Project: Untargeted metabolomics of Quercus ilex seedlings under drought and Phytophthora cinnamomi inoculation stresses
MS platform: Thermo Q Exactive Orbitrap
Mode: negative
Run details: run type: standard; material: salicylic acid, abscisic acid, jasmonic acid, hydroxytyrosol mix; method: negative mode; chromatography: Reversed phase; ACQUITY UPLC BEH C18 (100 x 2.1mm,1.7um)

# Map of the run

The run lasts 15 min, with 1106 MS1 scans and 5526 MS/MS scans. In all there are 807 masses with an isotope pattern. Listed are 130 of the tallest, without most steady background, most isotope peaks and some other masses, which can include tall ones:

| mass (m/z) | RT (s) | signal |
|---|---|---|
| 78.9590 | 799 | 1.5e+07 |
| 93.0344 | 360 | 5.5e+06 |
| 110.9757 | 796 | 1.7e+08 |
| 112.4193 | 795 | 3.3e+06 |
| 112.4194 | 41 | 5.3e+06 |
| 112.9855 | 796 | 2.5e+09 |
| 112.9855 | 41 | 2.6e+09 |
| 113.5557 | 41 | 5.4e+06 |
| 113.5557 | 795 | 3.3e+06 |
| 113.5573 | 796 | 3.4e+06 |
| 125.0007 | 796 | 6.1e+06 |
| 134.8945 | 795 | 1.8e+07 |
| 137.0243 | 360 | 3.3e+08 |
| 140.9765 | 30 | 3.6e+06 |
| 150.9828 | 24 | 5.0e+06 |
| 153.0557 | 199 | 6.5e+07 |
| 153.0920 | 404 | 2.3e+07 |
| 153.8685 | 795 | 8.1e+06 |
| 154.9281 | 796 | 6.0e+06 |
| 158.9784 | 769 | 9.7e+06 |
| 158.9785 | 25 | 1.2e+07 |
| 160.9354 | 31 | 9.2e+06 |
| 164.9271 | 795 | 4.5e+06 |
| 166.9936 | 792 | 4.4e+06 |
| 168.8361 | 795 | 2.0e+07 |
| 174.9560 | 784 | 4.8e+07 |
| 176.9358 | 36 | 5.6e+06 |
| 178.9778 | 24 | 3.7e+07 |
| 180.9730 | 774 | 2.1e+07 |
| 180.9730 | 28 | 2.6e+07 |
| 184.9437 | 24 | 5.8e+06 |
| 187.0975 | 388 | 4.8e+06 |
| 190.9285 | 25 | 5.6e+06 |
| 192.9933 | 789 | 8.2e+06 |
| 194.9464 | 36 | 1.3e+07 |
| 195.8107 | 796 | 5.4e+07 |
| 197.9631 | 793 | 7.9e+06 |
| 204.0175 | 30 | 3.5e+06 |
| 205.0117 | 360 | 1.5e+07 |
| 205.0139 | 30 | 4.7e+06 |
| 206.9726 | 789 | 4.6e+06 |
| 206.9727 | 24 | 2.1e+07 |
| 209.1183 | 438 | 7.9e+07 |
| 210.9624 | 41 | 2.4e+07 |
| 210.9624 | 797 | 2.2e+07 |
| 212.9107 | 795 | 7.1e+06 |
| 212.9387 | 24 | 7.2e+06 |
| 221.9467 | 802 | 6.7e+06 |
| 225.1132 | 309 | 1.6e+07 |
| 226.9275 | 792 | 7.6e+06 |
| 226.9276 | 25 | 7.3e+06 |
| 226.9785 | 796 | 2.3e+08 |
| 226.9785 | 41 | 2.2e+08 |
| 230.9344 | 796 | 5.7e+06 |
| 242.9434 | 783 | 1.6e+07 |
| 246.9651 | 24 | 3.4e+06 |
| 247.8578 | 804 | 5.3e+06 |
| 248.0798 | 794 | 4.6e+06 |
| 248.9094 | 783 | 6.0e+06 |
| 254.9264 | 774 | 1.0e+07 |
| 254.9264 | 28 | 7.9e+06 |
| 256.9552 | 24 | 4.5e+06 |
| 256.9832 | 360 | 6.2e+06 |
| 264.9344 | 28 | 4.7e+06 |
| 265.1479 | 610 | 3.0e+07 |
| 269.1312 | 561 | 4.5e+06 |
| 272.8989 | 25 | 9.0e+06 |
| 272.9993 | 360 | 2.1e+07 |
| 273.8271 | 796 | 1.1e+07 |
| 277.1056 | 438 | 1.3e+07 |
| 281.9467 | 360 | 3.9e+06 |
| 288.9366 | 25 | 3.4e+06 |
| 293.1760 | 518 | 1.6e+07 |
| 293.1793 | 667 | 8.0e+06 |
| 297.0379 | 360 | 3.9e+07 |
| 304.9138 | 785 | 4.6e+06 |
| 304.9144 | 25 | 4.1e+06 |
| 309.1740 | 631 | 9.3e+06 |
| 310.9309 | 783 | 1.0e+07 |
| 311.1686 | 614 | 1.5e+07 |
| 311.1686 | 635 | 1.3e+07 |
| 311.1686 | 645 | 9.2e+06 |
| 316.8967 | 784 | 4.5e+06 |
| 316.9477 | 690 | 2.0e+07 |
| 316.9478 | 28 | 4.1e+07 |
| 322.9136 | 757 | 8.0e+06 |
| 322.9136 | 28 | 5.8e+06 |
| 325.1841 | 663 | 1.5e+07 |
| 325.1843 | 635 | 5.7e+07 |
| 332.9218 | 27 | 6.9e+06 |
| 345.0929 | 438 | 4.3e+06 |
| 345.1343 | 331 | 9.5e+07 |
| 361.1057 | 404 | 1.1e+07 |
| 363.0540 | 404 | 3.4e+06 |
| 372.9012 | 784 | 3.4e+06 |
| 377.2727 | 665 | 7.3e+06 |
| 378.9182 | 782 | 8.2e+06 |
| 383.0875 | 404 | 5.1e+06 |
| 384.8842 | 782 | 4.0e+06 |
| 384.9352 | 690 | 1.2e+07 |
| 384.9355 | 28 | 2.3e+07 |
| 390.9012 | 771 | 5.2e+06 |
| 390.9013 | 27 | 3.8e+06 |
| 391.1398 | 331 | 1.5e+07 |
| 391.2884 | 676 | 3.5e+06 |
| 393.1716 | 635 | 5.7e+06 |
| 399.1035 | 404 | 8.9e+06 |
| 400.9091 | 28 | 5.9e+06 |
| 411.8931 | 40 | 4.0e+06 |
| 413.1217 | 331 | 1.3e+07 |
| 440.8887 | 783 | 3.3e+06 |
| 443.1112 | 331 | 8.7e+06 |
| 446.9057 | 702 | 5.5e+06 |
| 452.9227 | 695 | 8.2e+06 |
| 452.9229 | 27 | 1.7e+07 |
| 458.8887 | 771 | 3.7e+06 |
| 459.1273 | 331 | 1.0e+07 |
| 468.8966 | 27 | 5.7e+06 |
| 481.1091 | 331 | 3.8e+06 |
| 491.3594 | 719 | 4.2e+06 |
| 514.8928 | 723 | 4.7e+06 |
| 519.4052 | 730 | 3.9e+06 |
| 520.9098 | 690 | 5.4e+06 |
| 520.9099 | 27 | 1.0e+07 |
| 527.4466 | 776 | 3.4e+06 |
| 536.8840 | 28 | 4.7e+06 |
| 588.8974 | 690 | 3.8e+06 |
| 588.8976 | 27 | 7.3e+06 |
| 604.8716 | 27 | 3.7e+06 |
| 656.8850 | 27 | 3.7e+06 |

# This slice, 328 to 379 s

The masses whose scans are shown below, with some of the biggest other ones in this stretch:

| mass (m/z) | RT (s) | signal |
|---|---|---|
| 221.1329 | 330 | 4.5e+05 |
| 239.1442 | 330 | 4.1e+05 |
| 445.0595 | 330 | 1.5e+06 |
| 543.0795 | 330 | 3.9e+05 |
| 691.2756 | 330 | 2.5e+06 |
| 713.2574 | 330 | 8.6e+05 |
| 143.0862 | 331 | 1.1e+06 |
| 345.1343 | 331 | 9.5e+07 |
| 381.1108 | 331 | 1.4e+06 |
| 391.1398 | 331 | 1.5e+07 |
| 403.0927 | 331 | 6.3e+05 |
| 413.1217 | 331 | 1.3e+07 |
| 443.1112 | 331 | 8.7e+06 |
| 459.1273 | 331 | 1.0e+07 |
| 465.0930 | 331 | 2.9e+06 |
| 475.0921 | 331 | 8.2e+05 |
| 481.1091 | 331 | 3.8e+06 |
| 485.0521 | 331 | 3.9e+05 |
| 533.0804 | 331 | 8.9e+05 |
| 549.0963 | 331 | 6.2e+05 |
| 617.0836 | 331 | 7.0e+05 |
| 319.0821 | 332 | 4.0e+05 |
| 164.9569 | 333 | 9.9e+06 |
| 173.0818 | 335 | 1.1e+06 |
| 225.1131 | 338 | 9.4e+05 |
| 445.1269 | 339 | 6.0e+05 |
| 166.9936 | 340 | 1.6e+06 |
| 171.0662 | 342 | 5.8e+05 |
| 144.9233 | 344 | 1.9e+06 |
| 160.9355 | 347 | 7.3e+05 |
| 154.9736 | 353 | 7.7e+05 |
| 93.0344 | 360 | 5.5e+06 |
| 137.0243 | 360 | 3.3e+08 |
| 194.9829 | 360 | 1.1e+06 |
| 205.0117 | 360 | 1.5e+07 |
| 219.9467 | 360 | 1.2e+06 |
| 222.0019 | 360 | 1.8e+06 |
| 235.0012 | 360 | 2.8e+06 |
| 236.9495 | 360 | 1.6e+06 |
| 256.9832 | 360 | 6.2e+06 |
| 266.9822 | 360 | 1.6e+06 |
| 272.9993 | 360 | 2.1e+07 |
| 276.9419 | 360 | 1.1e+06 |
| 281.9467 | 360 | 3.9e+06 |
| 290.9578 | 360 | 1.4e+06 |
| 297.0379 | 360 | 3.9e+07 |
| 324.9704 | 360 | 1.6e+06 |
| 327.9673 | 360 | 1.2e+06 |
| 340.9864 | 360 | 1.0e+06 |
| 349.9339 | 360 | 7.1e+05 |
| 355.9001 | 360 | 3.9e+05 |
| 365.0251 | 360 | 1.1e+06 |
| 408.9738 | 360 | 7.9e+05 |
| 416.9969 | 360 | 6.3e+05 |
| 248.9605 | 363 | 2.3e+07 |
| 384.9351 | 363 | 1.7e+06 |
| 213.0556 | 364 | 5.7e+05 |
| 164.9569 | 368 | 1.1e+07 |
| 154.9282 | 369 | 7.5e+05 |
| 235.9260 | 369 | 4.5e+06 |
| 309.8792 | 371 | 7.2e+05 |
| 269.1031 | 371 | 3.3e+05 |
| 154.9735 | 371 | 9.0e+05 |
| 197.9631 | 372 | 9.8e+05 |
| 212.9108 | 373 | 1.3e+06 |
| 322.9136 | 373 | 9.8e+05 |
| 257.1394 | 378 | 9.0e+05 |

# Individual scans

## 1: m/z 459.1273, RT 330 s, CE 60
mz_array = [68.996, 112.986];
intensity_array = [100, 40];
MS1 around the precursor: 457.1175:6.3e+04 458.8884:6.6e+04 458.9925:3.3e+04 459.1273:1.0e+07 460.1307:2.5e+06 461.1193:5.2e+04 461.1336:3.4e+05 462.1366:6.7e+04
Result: Tentative composition C21H24NaO10-. Another ion of the same compound would help confirm this. Estimated probability 0.87.
Fragment ions: 68.996: CH2NaO2- | 112.986: C2H2NaO4-

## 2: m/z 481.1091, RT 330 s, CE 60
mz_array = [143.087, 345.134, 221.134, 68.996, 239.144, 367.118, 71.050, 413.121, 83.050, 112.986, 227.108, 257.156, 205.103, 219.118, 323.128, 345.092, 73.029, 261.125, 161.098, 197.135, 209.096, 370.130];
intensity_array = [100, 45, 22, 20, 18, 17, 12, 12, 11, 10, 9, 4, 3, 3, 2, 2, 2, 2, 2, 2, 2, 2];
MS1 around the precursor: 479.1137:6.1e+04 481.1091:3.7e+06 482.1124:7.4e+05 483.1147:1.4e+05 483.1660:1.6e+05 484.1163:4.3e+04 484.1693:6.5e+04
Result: Unassigned.

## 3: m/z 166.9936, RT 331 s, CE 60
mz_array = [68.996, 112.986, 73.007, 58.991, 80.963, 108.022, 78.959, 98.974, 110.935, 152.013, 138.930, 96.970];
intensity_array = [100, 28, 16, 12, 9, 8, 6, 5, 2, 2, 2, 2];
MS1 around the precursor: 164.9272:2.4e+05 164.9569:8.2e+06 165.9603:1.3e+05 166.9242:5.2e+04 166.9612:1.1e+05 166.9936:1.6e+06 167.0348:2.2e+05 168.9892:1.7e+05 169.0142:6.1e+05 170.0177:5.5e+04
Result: [M-H]- of C3H2F6O, probably Hexafluoro-2-propanol, OC(C(F)(F)F)C(F)(F)F. Estimated probability 0.72.
Possible structures for C3H2F6O [M-H]- (probability): 0.72 Hexafluoro-2-propanol, OC(C(F)(F)F)C(F)(F)F | 0.28 none of these
Fragment ions: 68.996: CF3- (loss of C2HF3O)

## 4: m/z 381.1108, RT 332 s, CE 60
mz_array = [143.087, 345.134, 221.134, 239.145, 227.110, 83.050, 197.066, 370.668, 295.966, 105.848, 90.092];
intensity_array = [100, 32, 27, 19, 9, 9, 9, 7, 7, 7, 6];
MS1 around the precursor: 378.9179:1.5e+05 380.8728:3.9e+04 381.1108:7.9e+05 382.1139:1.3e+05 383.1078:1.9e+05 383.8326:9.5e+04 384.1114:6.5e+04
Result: Tentatively Gibberellic acid, C=C1CC23CC1(O)CCC2C12C=CC(O)C(C)(C(=O)O1)C2C3C(=O)O or a related isomer (C19H22O6, [M+Cl]-). Estimated probability 0.64. Class: Prenol lipids.
Possible structures for C19H22O6 [M+Cl]- (probability): 0.48 Gibberellic acid, C=C1CC23CC1(O)CCC2C12C=CC(O)C(C)(C(=O)O1)C2C3C(=O)O | 0.14 C=C1CC23CC1(O)CCC2C1=CC2OC(=O)C(C)(C2O)C1C3C(=O)O | 0.10 Gibberellin A30, C=C1CC23CC1C(O)CC2C12C=CC(O)C(C)(C(=O)O1)C2C3C(=O)O | 0.04 Gibberellin A80, C=C1CC23CC1CC(O)C2C12C=CC(O)C(C)(C(=O)O1)C2C3C(=O)O | 0.24 none of these
Fragment ions: 83.050: C5H7O- | 143.087: C11H11- | 221.134: C17H17- | 239.145: C17H19O-

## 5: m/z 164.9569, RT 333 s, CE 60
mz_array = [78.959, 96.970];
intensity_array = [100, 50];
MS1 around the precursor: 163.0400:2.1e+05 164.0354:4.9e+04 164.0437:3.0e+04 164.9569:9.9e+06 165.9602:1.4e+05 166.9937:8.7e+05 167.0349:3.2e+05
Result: Ion CH3NaO6P-, likely [M+Na-2H]- of CH5O6P; structure open. Another ion of the same compound would help confirm this. Estimated probability 0.74.
Fragment ions: 78.959: O3P- (loss of CH3NaO3) | 96.970: H2O4P- (loss of CHNaO2)

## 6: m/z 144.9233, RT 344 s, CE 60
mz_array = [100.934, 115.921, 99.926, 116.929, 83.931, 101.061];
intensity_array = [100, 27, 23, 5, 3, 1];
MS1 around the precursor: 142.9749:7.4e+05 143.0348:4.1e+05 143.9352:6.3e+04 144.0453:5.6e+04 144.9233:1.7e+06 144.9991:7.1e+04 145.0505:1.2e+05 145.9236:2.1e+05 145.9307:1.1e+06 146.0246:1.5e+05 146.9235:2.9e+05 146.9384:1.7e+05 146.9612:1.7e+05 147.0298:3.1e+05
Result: Likely inorganic or metal-containing ion. Estimated probability 0.80.

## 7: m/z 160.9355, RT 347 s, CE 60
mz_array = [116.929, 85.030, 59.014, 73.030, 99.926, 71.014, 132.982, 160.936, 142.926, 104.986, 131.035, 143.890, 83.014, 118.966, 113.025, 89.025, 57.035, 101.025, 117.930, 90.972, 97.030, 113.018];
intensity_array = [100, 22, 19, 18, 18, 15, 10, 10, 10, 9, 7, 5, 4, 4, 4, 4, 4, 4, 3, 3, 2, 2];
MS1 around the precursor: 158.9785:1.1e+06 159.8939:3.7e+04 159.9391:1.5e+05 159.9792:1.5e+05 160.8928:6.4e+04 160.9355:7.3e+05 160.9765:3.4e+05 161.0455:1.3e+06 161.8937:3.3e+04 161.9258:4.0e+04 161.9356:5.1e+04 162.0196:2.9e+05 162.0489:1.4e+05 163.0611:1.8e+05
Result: Likely inorganic or metal-containing ion. Estimated probability 0.80. The spectrum may be mixed.

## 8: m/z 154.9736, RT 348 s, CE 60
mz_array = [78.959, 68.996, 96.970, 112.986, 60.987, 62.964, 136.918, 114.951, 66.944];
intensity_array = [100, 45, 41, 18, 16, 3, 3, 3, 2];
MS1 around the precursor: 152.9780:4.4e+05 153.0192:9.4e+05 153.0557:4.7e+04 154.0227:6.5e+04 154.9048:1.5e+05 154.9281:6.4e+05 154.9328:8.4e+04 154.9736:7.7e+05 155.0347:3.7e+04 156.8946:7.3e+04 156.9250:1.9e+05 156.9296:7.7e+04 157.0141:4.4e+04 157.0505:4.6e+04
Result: Likely inorganic or metal-containing ion. Estimated probability 0.80. The spectrum may be mixed.

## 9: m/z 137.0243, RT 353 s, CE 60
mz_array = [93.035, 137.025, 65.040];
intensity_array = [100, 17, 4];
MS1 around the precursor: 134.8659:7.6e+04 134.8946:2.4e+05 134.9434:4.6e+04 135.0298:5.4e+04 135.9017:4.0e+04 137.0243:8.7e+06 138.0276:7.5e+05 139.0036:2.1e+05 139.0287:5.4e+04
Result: Ion C7H5O3-, likely [M-H]- of C7H6O3; structure open. Estimated probability 0.91.
Possible structures for C7H6O3 [M-H]- (probability): 0.40 Salicylic acid, O=C(O)c1ccccc1O | 0.13 4-Hydroxybenzoic acid, O=C(O)c1ccc(O)cc1 | 0.04 5-oxocyclohexa-1,3-diene-1-carboxylic acid, O=C1C=CC=C(C(=O)O)C1 | 0.43 none of these
Fragment ions: 93.035: C6H5O- (loss of CO2) | 137.025: C7H5O3- (precursor)

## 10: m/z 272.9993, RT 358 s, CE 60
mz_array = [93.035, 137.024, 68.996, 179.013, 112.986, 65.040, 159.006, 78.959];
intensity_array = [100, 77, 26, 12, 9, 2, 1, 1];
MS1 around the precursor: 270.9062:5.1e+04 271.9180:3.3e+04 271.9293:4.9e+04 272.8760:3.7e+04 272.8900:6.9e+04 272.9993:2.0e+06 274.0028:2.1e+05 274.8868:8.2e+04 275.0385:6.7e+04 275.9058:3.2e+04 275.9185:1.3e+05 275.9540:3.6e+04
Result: Tentative formulas, best first: C8H5N2O9-, score 0.42.

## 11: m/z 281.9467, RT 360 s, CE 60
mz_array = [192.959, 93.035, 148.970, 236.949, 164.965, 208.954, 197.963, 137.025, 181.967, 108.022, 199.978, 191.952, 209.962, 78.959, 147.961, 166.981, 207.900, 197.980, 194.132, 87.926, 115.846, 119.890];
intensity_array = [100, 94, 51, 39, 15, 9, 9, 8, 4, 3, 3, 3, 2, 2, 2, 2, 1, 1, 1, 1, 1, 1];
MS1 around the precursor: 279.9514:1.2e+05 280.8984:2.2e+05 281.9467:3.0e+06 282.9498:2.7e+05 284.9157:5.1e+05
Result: Likely inorganic or metal-containing ion. Estimated probability 0.80.

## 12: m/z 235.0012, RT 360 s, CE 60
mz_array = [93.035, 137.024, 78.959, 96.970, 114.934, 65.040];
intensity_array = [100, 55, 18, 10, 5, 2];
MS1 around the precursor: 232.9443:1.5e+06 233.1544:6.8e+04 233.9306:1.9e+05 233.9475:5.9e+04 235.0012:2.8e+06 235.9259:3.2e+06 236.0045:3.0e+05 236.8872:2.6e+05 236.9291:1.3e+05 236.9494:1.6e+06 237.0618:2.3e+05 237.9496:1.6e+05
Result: Tentative composition C7H8O7P-. Estimated probability 0.54.
Fragment ions: 78.959: O3P- | 93.035: C6H5O- | 96.970: H2O4P- | 137.024: C7H5O3- (loss of H3PO4)

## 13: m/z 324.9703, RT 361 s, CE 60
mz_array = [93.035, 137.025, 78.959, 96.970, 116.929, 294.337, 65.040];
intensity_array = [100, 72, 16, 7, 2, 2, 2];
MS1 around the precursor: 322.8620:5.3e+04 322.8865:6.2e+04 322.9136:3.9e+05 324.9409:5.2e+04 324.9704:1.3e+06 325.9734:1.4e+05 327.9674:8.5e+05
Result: Tentative formulas, best first: C9H11O7P2S-, score 0.08.

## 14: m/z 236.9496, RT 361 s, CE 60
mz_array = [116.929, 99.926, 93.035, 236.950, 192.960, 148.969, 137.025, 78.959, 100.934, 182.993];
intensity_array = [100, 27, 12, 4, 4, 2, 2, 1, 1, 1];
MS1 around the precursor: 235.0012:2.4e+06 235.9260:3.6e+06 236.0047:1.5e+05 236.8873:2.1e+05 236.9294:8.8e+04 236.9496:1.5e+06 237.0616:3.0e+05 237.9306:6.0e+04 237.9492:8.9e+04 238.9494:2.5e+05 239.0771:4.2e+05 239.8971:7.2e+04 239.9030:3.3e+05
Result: Likely inorganic or metal-containing ion. Estimated probability 0.80.

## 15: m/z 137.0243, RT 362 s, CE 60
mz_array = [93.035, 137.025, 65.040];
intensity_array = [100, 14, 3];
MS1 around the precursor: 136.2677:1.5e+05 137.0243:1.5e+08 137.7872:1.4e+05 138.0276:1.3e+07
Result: Ion C7H5O3-, likely [M-H]- of C7H6O3; structure open. Estimated probability 0.91.
Possible structures for C7H6O3 [M-H]- (probability): 0.40 Salicylic acid, O=C(O)c1ccccc1O | 0.13 4-Hydroxybenzoic acid, O=C(O)c1ccc(O)cc1 | 0.04 5-oxocyclohexa-1,3-diene-1-carboxylic acid, O=C1C=CC=C(C(=O)O)C1 | 0.43 none of these
Fragment ions: 93.035: C6H5O- (loss of CO2) | 137.025: C7H5O3- (precursor)

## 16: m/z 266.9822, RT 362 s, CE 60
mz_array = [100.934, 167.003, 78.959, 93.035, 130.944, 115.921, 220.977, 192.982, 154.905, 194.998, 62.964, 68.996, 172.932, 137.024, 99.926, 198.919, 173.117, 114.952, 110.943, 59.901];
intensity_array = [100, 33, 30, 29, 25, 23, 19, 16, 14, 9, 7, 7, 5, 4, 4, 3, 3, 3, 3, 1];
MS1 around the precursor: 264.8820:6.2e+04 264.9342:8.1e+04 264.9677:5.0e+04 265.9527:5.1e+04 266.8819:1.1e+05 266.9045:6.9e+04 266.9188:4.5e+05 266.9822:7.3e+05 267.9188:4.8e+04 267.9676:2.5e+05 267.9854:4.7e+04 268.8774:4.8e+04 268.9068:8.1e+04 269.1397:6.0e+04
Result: Likely inorganic or metal-containing ion. Estimated probability 0.80.

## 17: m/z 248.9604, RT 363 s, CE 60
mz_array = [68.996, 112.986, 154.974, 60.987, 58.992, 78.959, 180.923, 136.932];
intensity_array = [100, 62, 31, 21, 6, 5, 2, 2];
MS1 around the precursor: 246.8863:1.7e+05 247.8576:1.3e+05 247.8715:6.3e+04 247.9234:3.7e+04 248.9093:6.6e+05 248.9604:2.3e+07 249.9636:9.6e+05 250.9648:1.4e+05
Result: Likely inorganic or metal-containing ion. Estimated probability 0.80.

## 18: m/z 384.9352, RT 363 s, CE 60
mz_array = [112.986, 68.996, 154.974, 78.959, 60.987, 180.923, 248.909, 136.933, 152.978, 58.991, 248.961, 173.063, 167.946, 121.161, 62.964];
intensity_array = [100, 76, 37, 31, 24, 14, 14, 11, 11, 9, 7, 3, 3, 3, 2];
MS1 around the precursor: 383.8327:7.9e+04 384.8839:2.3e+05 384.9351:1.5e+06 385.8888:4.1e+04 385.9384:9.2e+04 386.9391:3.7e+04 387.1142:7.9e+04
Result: Likely inorganic or metal-containing ion. Estimated probability 0.80.

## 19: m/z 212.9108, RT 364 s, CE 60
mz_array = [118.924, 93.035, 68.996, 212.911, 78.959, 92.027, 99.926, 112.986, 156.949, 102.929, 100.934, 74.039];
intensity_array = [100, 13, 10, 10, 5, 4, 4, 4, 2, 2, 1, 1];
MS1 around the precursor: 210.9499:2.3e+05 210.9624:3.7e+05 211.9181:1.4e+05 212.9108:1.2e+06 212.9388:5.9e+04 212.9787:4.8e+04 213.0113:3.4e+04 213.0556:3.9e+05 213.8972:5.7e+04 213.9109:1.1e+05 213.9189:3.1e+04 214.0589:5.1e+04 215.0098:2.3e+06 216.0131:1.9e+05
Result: Likely inorganic or metal-containing ion. Estimated probability 0.80.

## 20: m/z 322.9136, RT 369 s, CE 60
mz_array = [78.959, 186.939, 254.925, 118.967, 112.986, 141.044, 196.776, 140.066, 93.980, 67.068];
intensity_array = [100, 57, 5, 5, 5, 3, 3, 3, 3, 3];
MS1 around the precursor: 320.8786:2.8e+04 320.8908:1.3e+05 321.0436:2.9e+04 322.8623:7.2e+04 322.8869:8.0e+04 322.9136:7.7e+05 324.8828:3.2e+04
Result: Likely inorganic or metal-containing ion. Estimated probability 0.80.

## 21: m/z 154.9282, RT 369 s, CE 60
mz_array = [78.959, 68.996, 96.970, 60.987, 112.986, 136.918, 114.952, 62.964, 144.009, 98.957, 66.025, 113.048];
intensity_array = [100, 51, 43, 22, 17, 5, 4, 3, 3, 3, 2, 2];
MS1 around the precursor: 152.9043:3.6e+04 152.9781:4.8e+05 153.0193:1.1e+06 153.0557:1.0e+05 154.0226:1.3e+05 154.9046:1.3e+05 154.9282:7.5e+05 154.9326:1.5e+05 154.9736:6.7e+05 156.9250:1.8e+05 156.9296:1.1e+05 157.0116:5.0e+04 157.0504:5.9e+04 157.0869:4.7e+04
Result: Likely inorganic or metal-containing ion. Estimated probability 0.80. The spectrum may be mixed.

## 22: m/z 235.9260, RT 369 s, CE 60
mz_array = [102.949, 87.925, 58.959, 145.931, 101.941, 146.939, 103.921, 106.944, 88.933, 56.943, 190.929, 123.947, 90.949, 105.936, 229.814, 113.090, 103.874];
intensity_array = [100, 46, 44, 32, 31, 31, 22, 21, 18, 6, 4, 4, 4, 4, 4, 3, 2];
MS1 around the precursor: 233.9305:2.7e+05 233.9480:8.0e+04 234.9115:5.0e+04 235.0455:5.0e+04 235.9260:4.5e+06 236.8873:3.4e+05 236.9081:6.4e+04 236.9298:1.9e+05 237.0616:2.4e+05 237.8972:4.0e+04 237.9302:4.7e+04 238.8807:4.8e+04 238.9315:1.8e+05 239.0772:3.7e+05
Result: Likely inorganic or metal-containing ion. Estimated probability 0.80.

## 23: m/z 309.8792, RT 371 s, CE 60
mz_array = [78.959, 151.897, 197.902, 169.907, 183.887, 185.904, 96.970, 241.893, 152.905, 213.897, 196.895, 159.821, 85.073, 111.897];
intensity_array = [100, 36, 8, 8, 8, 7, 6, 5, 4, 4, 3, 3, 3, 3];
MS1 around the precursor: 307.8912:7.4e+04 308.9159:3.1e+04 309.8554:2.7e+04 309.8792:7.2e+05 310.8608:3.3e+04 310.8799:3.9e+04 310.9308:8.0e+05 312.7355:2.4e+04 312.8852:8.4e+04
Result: Likely inorganic or metal-containing ion. Estimated probability 0.80.

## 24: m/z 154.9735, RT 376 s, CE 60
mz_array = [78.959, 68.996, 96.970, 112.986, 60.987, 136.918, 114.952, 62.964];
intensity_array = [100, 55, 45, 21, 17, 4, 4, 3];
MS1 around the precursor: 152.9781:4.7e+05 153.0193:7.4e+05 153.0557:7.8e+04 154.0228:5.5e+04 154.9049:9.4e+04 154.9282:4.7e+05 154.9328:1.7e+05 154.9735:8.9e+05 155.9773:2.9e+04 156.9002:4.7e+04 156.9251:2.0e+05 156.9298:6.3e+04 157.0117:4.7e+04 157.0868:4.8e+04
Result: Likely inorganic or metal-containing ion. Estimated probability 0.80.

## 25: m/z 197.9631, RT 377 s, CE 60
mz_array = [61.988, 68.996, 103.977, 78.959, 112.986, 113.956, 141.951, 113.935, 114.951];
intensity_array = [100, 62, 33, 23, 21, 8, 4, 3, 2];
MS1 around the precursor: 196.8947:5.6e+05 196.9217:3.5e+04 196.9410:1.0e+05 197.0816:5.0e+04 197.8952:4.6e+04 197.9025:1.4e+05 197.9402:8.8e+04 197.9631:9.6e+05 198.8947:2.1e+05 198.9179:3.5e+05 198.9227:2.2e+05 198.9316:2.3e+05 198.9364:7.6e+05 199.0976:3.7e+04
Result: Likely salt cluster ion: C2NO5F3Na-. Estimated probability 0.97.

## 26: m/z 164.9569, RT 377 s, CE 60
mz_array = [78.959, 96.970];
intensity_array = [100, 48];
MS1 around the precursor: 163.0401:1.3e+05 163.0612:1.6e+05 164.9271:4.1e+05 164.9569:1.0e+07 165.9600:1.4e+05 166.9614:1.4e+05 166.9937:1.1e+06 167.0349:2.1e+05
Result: Tentatively dihydroxymethyl dihydrogen phosphate, O=P(O)(O)OC(O)O (CH5O6P, [M+Na-2H]-). Another ion of the same compound would help confirm this. Estimated probability 0.61.
Fragment ions: 78.959: O3P- (loss of CH3NaO3) | 96.970: H2O4P- (loss of CHNaO2)

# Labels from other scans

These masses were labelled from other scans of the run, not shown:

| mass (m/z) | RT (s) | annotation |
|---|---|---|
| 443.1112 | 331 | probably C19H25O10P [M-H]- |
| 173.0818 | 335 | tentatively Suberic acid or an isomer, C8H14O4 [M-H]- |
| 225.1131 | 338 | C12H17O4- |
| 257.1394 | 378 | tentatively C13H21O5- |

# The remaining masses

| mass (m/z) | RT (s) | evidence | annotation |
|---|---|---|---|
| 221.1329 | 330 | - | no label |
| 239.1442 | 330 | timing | probably an in-source fragment of the molecule that gives 381.1108 (tentatively Gibberellic acid or an isomer) |
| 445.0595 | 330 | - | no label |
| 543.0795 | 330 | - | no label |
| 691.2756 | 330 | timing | probably [2M-H]- of the molecule that gives 381.1108 (tentatively Gibberellic acid or an isomer) |
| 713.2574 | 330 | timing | probably [2M+Na-2H]- of the molecule that gives 381.1108 (tentatively Gibberellic acid or an isomer) |
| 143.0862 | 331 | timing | probably an in-source fragment of the molecule that gives 381.1108 (tentatively Gibberellic acid or an isomer) |
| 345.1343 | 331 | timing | probably [M-H]- of the molecule that gives 381.1108 (tentatively Gibberellic acid or an isomer) |
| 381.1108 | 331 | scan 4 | tentatively Gibberellic acid or an isomer, C19H22O6 [M+Cl]- |
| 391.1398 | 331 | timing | probably [M+HCOO]- of the molecule that gives 381.1108 (tentatively Gibberellic acid or an isomer) |
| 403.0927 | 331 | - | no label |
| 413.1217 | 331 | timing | probably [M-H+HCOONa]- of the molecule that gives 381.1108 (tentatively Gibberellic acid or an isomer) |
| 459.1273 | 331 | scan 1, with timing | tentatively C21H24NaO10-, though it may just be [M+CF3COO]- of the molecule that gives 381.1108 (tentatively Gibberellic acid or an isomer) |
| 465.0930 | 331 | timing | probably [M+Na-2H]- of the molecule that gives 443.1112 (C19H25O10P) |
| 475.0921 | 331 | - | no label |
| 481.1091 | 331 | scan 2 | no label |
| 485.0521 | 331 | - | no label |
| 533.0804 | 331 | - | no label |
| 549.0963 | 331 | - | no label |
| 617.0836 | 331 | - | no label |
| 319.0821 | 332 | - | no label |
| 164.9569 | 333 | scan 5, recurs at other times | probably CH5O6P [M+Na-2H]- (perhaps background, or a peak's tail) |
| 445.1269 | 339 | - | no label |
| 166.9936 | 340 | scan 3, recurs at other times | likely Hexafluoro-2-propanol, C3H2F6O [M-H]- (perhaps background, or a peak's tail) |
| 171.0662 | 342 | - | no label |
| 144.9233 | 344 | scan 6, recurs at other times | probably an inorganic or metal-containing ion (perhaps background, or a peak's tail) |
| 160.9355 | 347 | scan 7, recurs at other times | probably an inorganic or metal-containing ion (perhaps background, or a peak's tail) |
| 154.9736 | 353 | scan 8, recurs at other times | probably an inorganic or metal-containing ion (perhaps background, or a peak's tail) |
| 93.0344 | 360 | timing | probably an in-source fragment of the molecule that gives 137.0243 (C7H6O3) |
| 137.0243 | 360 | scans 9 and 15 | probably C7H6O3 [M-H]- |
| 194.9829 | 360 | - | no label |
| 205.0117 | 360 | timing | probably [M-H+HCOONa]- of the molecule that gives 137.0243 (C7H6O3) |
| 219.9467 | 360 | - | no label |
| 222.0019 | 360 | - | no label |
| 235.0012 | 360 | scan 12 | tentatively C7H8O7P- |
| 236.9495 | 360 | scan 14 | probably an inorganic or metal-containing ion |
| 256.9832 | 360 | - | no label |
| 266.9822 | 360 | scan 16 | probably an inorganic or metal-containing ion |
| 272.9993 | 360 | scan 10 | no label |
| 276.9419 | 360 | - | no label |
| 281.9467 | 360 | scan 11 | probably an inorganic or metal-containing ion |
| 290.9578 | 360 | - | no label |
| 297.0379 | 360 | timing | probably [2M+Na-2H]- of the molecule that gives 137.0243 (C7H6O3) |
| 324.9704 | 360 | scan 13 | no label |
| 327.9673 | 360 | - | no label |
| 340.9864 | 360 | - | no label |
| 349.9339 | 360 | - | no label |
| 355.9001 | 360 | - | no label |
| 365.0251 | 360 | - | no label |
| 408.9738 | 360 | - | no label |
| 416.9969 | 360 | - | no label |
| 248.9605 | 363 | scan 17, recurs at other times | probably an inorganic or metal-containing ion (perhaps background, or a peak's tail) |
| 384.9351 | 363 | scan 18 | probably an inorganic or metal-containing ion |
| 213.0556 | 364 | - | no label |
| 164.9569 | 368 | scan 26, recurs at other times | tentatively dihydroxymethyl dihydrogen phosphate, CH5O6P [M+Na-2H]- (perhaps background, or a peak's tail) |
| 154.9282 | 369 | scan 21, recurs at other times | probably an inorganic or metal-containing ion (perhaps background, or a peak's tail) |
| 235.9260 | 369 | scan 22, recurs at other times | probably an inorganic or metal-containing ion (perhaps background, or a peak's tail) |
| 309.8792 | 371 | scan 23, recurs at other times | probably an inorganic or metal-containing ion (perhaps background, or a peak's tail) |
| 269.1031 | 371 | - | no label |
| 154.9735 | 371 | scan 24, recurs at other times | probably an inorganic or metal-containing ion (perhaps background, or a peak's tail) |
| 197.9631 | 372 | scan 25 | probably a salt cluster ion |
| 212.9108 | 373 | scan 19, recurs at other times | probably an inorganic or metal-containing ion (perhaps background, or a peak's tail) |
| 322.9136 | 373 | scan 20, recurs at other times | probably an inorganic or metal-containing ion (perhaps background, or a peak's tail) |

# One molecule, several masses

- At 331 s, 8 masses probably come from one molecule, tentatively Gibberellic acid or an isomer (C19H22O6): 381.1108 [M+Cl]-, 345.1343 [M-H]-, 391.1398 [M+HCOO]-, 413.1217 [M-H+HCOONa]-, 691.2756 [2M-H]-, 713.2574 [2M+Na-2H]-, 143.0862 fragment and 239.1442 fragment.
- At 331 s, 2 masses probably come from one molecule, C19H25O10P: 443.1112 [M-H]- and 465.0930 [M+Na-2H]-.
- At 360 s, 4 masses probably come from one molecule, C7H6O3: 137.0243 [M-H]-, 205.0117 [M-H+HCOONa]-, 297.0379 [2M+Na-2H]- and 93.0344 fragment.